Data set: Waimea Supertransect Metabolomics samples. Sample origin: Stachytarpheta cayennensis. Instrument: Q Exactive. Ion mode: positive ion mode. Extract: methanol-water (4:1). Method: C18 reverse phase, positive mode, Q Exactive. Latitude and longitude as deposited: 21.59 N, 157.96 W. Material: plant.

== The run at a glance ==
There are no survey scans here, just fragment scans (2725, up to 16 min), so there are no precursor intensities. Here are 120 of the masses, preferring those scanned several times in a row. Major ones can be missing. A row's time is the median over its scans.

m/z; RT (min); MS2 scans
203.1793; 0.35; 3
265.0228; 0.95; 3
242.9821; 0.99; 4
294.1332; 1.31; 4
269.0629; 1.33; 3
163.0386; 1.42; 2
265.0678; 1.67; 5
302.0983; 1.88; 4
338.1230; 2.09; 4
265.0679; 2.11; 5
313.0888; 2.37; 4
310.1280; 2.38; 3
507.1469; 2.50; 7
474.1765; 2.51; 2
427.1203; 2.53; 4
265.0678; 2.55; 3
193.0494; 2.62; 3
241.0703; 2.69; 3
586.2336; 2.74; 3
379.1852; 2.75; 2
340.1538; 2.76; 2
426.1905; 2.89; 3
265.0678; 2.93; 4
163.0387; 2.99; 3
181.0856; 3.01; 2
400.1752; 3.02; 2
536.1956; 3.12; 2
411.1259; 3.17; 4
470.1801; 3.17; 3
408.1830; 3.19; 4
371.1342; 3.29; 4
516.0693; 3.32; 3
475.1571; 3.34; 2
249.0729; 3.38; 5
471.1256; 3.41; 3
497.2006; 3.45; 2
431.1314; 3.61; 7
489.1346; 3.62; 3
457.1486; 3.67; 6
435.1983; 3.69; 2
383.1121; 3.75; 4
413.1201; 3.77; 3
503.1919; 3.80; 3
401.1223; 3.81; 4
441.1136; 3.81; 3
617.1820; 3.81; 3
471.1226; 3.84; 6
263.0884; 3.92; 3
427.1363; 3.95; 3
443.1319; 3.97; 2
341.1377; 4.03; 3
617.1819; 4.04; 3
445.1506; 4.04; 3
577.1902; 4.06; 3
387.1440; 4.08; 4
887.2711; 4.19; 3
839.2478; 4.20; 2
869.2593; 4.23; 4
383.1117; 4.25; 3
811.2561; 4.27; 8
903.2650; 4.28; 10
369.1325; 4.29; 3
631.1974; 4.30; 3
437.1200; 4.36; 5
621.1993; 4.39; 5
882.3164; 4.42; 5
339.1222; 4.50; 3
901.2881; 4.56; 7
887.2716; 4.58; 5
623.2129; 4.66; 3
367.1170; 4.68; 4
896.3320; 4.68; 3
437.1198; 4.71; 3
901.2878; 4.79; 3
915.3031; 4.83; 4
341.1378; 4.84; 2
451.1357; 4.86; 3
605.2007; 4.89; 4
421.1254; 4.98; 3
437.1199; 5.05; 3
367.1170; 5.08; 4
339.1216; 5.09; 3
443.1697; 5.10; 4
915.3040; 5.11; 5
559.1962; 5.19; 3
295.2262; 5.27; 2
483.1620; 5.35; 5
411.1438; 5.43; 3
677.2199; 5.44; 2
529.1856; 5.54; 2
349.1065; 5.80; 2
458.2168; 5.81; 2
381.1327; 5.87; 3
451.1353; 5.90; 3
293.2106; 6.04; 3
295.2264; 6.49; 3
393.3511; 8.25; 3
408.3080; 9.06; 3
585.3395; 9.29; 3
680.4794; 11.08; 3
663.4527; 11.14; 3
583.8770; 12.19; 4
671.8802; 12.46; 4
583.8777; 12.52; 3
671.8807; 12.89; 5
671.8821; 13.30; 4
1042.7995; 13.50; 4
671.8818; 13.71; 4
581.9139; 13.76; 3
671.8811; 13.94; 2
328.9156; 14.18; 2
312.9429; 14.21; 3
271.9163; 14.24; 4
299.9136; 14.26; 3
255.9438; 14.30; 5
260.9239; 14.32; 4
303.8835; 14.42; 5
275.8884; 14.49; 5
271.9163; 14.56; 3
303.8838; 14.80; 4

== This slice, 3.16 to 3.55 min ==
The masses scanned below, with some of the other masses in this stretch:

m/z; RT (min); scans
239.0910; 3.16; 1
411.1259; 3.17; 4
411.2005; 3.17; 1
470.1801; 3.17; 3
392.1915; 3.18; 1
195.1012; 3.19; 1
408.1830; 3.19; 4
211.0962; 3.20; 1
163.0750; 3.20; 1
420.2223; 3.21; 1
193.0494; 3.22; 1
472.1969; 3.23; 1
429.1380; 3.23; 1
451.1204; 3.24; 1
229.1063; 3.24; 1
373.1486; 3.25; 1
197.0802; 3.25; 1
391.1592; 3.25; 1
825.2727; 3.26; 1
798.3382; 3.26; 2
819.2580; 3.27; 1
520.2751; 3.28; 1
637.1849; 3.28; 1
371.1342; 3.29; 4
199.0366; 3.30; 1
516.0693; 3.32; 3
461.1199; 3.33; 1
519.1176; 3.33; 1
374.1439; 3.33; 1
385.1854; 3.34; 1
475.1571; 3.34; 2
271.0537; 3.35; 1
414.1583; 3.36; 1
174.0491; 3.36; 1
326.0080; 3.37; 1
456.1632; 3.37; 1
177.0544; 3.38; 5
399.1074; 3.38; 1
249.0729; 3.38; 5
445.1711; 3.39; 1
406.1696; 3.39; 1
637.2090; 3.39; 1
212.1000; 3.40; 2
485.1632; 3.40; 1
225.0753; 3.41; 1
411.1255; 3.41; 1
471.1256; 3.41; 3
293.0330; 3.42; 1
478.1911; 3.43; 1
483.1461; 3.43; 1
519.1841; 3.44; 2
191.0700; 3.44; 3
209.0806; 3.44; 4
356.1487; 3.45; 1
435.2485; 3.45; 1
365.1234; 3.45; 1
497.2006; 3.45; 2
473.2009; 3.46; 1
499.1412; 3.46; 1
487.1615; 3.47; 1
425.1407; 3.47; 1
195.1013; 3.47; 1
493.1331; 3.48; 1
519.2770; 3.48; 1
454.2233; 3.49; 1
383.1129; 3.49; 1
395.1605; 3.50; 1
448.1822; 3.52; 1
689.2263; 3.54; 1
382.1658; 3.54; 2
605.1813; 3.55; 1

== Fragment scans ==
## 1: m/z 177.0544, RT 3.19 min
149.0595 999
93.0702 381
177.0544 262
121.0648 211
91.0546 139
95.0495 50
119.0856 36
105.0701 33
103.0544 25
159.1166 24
Ion formula C10H9O3+; adduct and structure open. Likely class: Benzofurans.
Fragment ions:
  177.0544 C10H9O3+ precursor
  149.0595 C9H9O2+ loss of CO
  121.0648 C8H9O+ loss of C2O2
  95.0495 C6H7O+ loss of C4H2O2
  93.0702 C7H9+ loss of C3O3
  91.0546 C7H7+ loss of C3H2O3

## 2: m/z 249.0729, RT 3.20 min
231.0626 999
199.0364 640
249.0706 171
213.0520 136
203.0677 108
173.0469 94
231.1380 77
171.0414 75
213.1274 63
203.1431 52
Tentatively Genipin, COC(=O)C1=COC(O)C2C(CO)=CCC12 (C11H14O5, [M+Na]+). Likely class: Prenol lipids.
Chance of each structure for C11H14O5 [M+Na]+:
  Genipin, COC(=O)C1=COC(O)C2C(CO)=CCC12, p=0.57
  COC(=O)C1=C2CCC(C)=C2C(O)OC1O, p=0.07
  not listed, p=0.36
Fragment ions:
  231.0626 C11H12NaO4+ loss of H2O
  203.0677 C10H12NaO3+ loss of CH2O2
  171.0414 C9H8NaO2+ loss of C2H6O3

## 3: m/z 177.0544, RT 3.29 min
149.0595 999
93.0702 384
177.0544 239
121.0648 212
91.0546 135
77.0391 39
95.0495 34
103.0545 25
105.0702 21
Ion formula C10H9O3+; adduct and structure open. Likely class: Benzofurans.
Fragment ions:
  177.0544 C10H9O3+ precursor
  149.0595 C9H9O2+ loss of CO
  121.0648 C8H9O+ loss of C2O2
  93.0702 C7H9+ loss of C3O3
  91.0546 C7H7+ loss of C3H2O3

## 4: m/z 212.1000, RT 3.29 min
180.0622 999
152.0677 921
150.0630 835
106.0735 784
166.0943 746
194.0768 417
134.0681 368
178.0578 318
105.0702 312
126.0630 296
Mass differences fit CH2O2 to 166.0943.

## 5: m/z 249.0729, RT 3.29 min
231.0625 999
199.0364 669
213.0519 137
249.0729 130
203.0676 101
Tentatively Genipin, COC(=O)C1=COC(O)C2C(CO)=CCC12 (C11H14O5, [M+Na]+). Likely class: Prenol lipids.
Chance of each structure for C11H14O5 [M+Na]+:
  Genipin, COC(=O)C1=COC(O)C2C(CO)=CCC12, p=0.58
  COC(=O)C1=C2CCC(C)=C2C(O)OC1O, p=0.07
  not listed, p=0.35
Fragment ions:
  249.0729 C11H14NaO5+ precursor
  231.0625 C11H12NaO4+ loss of H2O
  203.0676 C10H12NaO3+ loss of CH2O2

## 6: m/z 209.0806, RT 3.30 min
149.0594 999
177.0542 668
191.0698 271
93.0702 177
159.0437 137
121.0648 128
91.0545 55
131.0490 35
Ion formula C11H13O4+; adduct and structure open.
Fragment ions:
  191.0698 C11H11O3+ loss of H2O
  177.0542 C10H9O3+ loss of CH4O
  159.0437 C10H7O2+
  149.0594 C9H9O2+ loss of C2H4O2
  121.0648 C8H9O+ loss of C3H4O3
  93.0702 C7H9+
  91.0545 C7H7+

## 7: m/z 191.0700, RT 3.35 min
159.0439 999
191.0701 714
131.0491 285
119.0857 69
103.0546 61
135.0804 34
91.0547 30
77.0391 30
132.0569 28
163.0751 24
Ion formula C11H11O3+; adduct and structure open.
Fragment ions:
  191.0701 C11H11O3+ precursor
  159.0439 C10H7O2+ loss of CH4O
  131.0491 C9H7O+ loss of C2H4O2
  119.0857 C9H11+ loss of C2O3
  103.0546 C8H7+ loss of C3H4O3

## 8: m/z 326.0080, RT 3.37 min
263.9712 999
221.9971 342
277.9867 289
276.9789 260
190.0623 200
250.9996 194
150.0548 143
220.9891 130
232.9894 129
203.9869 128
Reads as metal adduct ion.

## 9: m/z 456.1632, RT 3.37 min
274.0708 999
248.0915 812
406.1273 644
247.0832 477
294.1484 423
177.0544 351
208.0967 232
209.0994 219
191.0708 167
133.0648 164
No annotation.

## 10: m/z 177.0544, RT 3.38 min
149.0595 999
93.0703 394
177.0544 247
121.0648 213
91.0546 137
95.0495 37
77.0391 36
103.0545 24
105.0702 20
Ion formula C10H9O3+; adduct and structure open. Likely class: Benzofurans.
Fragment ions:
  177.0544 C10H9O3+ precursor
  149.0595 C9H9O2+ loss of CO
  121.0648 C8H9O+ loss of C2O2
  93.0703 C7H9+ loss of C3O3
  91.0546 C7H7+ loss of C3H2O3

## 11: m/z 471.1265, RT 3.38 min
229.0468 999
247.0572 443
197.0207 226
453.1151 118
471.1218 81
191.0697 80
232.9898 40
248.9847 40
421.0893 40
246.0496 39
Ion formula probably C22H24NaO10+. This ion alone may not settle the call.
Fragment ions:
  471.1218 C22H24NaO10+ precursor
  453.1151 C22H22NaO9+ loss of H2O
  247.0572 C11H12NaO5+
  232.9898 C5H6NaO9+
  229.0468 C11H10NaO4+
  197.0207 C10H6NaO3+
  191.0697 C11H11O3+

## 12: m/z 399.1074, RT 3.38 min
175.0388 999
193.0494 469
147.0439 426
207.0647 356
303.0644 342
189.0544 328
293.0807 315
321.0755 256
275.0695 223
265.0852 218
Ion C21H19O8+, likely [M+H]+ of C21H18O8; structure open.
Fragment ions:
  321.0755 C19H13O5+ loss of C2H6O3
  293.0807 C18H13O4+
  207.0647 C11H11O4+
  193.0494 C10H9O4+
  189.0544 C11H9O3+
  175.0388 C10H7O3+
  147.0439 C9H7O2+

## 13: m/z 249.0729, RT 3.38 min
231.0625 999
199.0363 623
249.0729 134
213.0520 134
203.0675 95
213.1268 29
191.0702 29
Tentatively Genipin, COC(=O)C1=COC(O)C2C(CO)=CCC12 (C11H14O5, [M+Na]+). Likely class: Prenol lipids.
Chance of each structure for C11H14O5 [M+Na]+:
  Genipin, COC(=O)C1=COC(O)C2C(CO)=CCC12, p=0.58
  COC(=O)C1=C2CCC(C)=C2C(O)OC1O, p=0.07
  not listed, p=0.35
Fragment ions:
  249.0729 C11H14NaO5+ precursor
  231.0625 C11H12NaO4+ loss of H2O
  203.0675 C10H12NaO3+ loss of CH2O2

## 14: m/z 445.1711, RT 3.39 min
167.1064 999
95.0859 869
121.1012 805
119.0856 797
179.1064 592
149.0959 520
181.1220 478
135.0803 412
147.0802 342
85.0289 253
Ion C20H29O11+, likely [M+H]+ of C20H28O11; structure open.
Fragment ions:
  181.1220 C11H17O2+
  179.1064 C11H15O2+
  167.1064 C10H15O2+
  149.0959 C10H13O+
  147.0802 C10H11O+
  135.0803 C9H11O+
  121.1012 C9H13+
  119.0856 C9H11+
  95.0859 C7H11+
  85.0289 C4H5O2+

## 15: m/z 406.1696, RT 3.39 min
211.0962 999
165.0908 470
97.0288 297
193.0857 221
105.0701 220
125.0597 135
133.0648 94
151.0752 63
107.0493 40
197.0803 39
Ion C17H28NO10+, likely [M+NH4]+ of C17H24O10; structure open. Likely class: Prenol lipids.
Fragment ions:
  211.0962 C11H15O4+
  193.0857 C11H13O3+
  165.0908 C10H13O2+
  151.0752 C9H11O2+
  133.0648 C9H9O+
  125.0597 C7H9O2+
  107.0493 C7H7O+
  105.0701 C8H9+
  97.0288 C5H5O2+

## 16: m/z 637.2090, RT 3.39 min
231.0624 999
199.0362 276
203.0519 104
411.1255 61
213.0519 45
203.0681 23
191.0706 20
Ion formula probably C28H38NaO15+. This ion alone may not settle the call.
Fragment ions:
  411.1255 C17H24NaO10+
  231.0624 C11H12NaO4+
  213.0519 C11H10NaO3+
  203.0519 C6H12NaO6+
  199.0362 C10H8NaO3+

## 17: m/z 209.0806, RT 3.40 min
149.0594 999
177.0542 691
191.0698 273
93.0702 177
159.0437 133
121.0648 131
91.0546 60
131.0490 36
Ion formula C11H13O4+; adduct and structure open.
Fragment ions:
  191.0698 C11H11O3+ loss of H2O
  177.0542 C10H9O3+ loss of CH4O
  159.0437 C10H7O2+
  149.0594 C9H9O2+ loss of C2H4O2
  121.0648 C8H9O+ loss of C3H4O3
  93.0702 C7H9+
  91.0546 C7H7+

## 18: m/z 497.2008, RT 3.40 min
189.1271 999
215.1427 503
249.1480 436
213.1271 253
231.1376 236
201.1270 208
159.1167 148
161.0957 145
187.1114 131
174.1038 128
Ion formula C24H33O11+; adduct and structure open.
Fragment ions:
  249.1480 C15H21O3+
  231.1376 C15H19O2+
  215.1427 C15H19O+
  213.1271 C15H17O+
  201.1270 C14H17O+
  189.1271 C13H17O+
  187.1114 C13H15O+
  174.1038 C12H14O+•
  161.0957 C11H13O+
  159.1167 C12H15+

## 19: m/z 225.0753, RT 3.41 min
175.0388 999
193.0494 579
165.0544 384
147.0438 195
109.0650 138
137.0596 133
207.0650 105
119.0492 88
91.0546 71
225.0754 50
Ion formula C11H13O5+; adduct and structure open.
Fragment ions:
  225.0754 C11H13O5+ precursor
  207.0650 C11H11O4+ loss of H2O
  193.0494 C10H9O4+ loss of CH4O
  175.0388 C10H7O3+
  165.0544 C9H9O3+ loss of C2H4O2
  147.0438 C9H7O2+ loss of C2H6O3
  137.0596 C8H9O2+ loss of C3H4O3
  119.0492 C8H7O+
  109.0650 C7H9O+
  91.0546 C7H7+

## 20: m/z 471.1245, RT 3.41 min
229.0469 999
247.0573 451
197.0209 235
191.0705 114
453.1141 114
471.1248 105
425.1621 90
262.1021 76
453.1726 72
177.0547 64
Ion formula probably C22H24NaO10+. This ion alone may not settle the call.
Fragment ions:
  471.1248 C22H24NaO10+ precursor
  247.0573 C11H12NaO5+
  229.0469 C11H10NaO4+
  197.0209 C10H6NaO3+
  191.0705 C11H11O3+
  177.0547 C10H9O3+

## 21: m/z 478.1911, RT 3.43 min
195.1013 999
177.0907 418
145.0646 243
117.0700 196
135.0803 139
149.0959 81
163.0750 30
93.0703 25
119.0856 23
Ion C20H32NO12+, likely [M+NH4]+ of C20H28O12; structure open.
Fragment ions:
  195.1013 C11H15O3+
  177.0907 C11H13O2+
  149.0959 C10H13O+
  145.0646 C10H9O+
  135.0803 C9H11O+
  117.0700 C9H9+

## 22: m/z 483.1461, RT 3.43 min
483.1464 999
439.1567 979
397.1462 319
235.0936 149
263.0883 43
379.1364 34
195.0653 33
Comes out with scan 21, and together they fit one molecule, C20H28O12, as [M+NH4]+ there and [M+Na]+ here. So this ion is probably C20H28NaO12+.
Fragment ions:
  483.1464 C20H28NaO12+ precursor
  439.1567 C19H28NaO10+ loss of CO2
  397.1462 C17H26NaO9+ loss of C3H2O3
  263.0883 C12H16NaO5+
  235.0936 C11H16NaO4+

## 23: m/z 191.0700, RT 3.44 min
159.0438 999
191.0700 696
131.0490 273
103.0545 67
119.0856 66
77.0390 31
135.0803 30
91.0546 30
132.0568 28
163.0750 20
Ion formula C11H11O3+; adduct and structure open.
Fragment ions:
  191.0700 C11H11O3+ precursor
  159.0438 C10H7O2+ loss of CH4O
  131.0490 C9H7O+ loss of C2H4O2
  119.0856 C9H11+ loss of C2O3
  103.0545 C8H7+ loss of C3H4O3

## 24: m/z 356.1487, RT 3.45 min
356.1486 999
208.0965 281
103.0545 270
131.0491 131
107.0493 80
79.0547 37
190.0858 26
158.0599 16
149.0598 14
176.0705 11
Ion C20H22NO5+, likely [M+H]+ of C20H21NO5; structure open.
Fragment ions:
  356.1486 C20H22NO5+ precursor
  208.0965 C11H14NO3+
  190.0858 C11H12NO2+
  158.0599 C10H8NO+
  149.0598 C9H9O2+
  131.0491 C9H7O+
  107.0493 C7H7O+
  103.0545 C8H7+
  79.0547 C6H7+

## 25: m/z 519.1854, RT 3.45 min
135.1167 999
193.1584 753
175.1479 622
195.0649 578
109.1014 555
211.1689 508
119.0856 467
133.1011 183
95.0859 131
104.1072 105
Ion formula C26H31O11+; adduct and structure open. This ion alone may not settle the call.
Fragment ions:
  211.1689 C13H23O2+
  195.0649 C10H11O4+
  193.1584 C13H21O+
  175.1479 C13H19+
  135.1167 C10H15+
  133.1011 C10H13+
  119.0856 C9H11+
  109.1014 C8H13+
  95.0859 C7H11+

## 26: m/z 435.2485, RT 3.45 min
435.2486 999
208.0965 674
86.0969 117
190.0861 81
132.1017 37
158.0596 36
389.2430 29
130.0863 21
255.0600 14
Ion formula probably C23H35N2O6+.
Chance of each structure for C23H34N2O6 [M+H]+:
  CCC(C)C(C(=O)O)N(C(=O)CCCCCO)C(=O)C(Cc1ccccc1)NC(C)=O (in silico), p=0.13
  not listed, p=0.87
Fragment ions:
  435.2486 C23H35N2O6+ precursor
  389.2430 C22H33N2O4+ loss of CH2O2
  208.0965 C11H14NO3+
  190.0861 C11H12NO2+
  158.0596 C10H8NO+
  132.1017 C6H14NO2+
  86.0969 C5H12N+

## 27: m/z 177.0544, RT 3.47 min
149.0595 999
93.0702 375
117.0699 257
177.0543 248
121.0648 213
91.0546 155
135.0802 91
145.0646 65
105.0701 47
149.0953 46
Ion formula C10H9O3+; adduct and structure open. Likely class: Benzofurans.
Fragment ions:
  177.0543 C10H9O3+ precursor
  149.0595 C9H9O2+ loss of CO
  121.0648 C8H9O+ loss of C2O2
  105.0701 C8H9+ loss of C2O3
  93.0702 C7H9+ loss of C3O3
  91.0546 C7H7+ loss of C3H2O3

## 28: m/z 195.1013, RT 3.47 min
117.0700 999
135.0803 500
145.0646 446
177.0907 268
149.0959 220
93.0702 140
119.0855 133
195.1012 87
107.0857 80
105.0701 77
Ion formula C11H15O3+; adduct and structure open. May be an in-source fragment.
Fragment ions:
  195.1012 C11H15O3+ precursor
  177.0907 C11H13O2+ loss of H2O
  149.0959 C10H13O+ loss of CH2O2
  145.0646 C10H9O+
  135.0803 C9H11O+ loss of C2H4O2
  119.0855 C9H11+ loss of C2H4O3
  117.0700 C9H9+ loss of C2H6O3
  107.0857 C8H11+ loss of C3H4O3
  105.0701 C8H9+ loss of C3H6O3
  93.0702 C7H9+

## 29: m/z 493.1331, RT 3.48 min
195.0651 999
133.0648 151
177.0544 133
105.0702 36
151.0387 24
Ion formula C23H25O12+; adduct and structure open.
Fragment ions:
  195.0651 C10H11O4+
  177.0544 C10H9O3+
  133.0648 C9H9O+

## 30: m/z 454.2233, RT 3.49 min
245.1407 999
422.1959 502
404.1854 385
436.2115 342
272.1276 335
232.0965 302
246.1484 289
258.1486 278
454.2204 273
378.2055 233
Unknown.

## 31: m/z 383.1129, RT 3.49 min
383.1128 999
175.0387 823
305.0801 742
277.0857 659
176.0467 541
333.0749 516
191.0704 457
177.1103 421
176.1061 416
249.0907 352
Ion formula C21H19O7+; adduct and structure open.
Fragment ions:
  383.1128 C21H19O7+ precursor
  277.0857 C18H13O3+
  249.0907 C17H13O2+
  191.0704 C11H11O3+
  176.0467 C10H8O3+•
  175.0387 C10H7O3+

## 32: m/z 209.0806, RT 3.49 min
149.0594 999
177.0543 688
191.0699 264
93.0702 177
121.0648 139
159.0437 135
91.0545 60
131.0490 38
Ion formula C11H13O4+; adduct and structure open.
Fragment ions:
  191.0699 C11H11O3+ loss of H2O
  177.0543 C10H9O3+ loss of CH4O
  159.0437 C10H7O2+
  149.0594 C9H9O2+ loss of C2H4O2
  121.0648 C8H9O+ loss of C3H4O3
  93.0702 C7H9+
  91.0545 C7H7+

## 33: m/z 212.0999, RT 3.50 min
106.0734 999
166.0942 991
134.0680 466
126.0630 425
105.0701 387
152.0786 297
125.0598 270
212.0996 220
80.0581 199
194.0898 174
Ion formula C11H15O4+; adduct and structure open. What was isolated is the M+1 isotope of that ion.

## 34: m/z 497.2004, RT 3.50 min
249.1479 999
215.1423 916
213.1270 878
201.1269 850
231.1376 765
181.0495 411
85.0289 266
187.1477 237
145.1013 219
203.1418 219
Ion C24H33O11+, likely [M+H]+ of C24H32O11; structure open.
Fragment ions:
  249.1479 C15H21O3+
  231.1376 C15H19O2+
  215.1423 C15H19O+
  213.1270 C15H17O+
  201.1269 C14H17O+
  187.1477 C14H19+
  181.0495 C9H9O4+
  145.1013 C11H13+
  85.0289 C4H5O2+

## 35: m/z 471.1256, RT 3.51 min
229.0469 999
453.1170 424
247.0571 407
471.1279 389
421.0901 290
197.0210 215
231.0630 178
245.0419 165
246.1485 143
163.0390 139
Ion C22H24NaO10+, likely [M+Na]+ of C22H24O10; structure open. This scan alone may not settle the call.
Fragment ions:
  471.1279 C22H24NaO10+ precursor
  453.1170 C22H22NaO9+ loss of H2O
  247.0571 C11H12NaO5+
  245.0419 C11H10NaO5+
  231.0630 C11H12NaO4+
  229.0469 C11H10NaO4+
  197.0210 C10H6NaO3+
  163.0390 C9H7O3+

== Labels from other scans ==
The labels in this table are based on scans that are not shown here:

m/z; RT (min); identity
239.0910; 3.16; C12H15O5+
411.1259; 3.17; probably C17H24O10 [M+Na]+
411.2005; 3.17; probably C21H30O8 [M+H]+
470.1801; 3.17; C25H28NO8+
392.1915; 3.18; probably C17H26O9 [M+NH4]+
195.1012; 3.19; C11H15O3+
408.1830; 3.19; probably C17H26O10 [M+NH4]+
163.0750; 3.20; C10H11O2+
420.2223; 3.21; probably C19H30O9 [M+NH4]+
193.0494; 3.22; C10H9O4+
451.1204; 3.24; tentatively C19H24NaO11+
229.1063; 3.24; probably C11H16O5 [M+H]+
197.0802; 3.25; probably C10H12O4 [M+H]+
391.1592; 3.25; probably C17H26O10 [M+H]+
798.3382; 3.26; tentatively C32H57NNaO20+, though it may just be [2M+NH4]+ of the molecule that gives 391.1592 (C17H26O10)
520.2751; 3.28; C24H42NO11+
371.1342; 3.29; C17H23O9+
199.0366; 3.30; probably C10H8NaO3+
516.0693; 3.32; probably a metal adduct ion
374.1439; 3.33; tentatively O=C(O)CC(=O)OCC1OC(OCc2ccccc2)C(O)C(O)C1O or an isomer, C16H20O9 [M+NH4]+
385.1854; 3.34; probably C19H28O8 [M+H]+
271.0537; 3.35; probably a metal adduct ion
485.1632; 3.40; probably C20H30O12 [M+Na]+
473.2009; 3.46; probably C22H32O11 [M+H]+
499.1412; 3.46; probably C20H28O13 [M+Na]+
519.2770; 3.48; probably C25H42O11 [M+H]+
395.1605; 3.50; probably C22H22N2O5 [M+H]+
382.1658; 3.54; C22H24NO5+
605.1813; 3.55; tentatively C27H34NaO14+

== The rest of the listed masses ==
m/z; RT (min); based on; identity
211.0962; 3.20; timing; probably [M+H-H2O]+ of the molecule that gives 229.1063 (C11H16O5)
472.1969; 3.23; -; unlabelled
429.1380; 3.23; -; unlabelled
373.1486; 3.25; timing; probably [M+H-H2O]+ of the molecule that gives 391.1592 (C17H26O10)
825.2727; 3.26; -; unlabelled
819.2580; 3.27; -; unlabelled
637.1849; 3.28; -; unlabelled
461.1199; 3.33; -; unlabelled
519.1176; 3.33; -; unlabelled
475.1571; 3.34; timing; probably [2M+Na]+ of the molecule that gives 249.0729 (tentatively Genipin)
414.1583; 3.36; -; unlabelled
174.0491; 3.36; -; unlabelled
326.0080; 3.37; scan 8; probably a metal adduct ion
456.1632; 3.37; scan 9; unlabelled
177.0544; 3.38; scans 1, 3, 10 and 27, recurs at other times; C10H9O3+ (perhaps background, or a peak's tail)
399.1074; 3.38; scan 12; probably C21H18O8 [M+H]+
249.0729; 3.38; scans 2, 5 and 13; tentatively Genipin, C11H14O5 [M+Na]+
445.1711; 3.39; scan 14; probably C20H28O11 [M+H]+
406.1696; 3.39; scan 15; probably C17H24O10 [M+NH4]+
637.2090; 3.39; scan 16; tentatively C28H38NaO15+
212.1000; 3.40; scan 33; perhaps an isotope peak of C11H15O4+
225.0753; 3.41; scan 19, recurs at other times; C11H13O5+ (perhaps background, or a peak's tail)
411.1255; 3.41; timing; probably [M+Na]+ of the molecule that gives 406.1696 (C17H24O10)
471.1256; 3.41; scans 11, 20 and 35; probably C22H24O10 [M+Na]+
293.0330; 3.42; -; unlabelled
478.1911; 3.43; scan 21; probably C20H28O12 [M+NH4]+
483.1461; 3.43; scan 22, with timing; probably [M+Na]+ of the molecule that gives 478.1911 (C20H28O12)
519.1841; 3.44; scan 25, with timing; probably C26H31O11+, though it may just be [M+Na]+ of the molecule that gives 497.2006 (C24H32O11)
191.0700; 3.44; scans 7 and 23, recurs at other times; C11H11O3+ (perhaps background, or a peak's tail)
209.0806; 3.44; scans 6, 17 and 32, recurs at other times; C11H13O4+ (perhaps background, or a peak's tail)
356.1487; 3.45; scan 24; probably C20H21NO5 [M+H]+
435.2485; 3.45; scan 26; tentatively C23H35N2O6+
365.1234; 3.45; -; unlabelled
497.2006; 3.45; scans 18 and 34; probably C24H32O11 [M+H]+
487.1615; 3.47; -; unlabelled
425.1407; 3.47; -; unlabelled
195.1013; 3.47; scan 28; C11H15O3+
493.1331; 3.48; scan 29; C23H25O12+
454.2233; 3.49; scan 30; unlabelled
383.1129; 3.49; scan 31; C21H19O7+
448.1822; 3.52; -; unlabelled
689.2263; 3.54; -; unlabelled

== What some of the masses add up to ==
- At 3.24 min, 2 masses probably come from one molecule, C11H16O5: 229.1063 [M+H]+ and 211.0962 [M+H-H2O]+.
- At 3.25 min, 2 masses probably come from one molecule, C17H26O10: 391.1592 [M+H]+ and 373.1486 [M+H-H2O]+.
- At 3.38 min, 2 masses probably come from one molecule, tentatively Genipin (C11H14O5): 249.0729 [M+Na]+ and 475.1571 [2M+Na]+.
- At 3.39 min, 2 masses probably come from one molecule, C17H24O10: 406.1696 [M+NH4]+ and 411.1255 [M+Na]+.
- At 3.43 min, 2 masses probably come from one molecule, C20H28O12: 478.1911 [M+NH4]+ and 483.1461 [M+Na]+.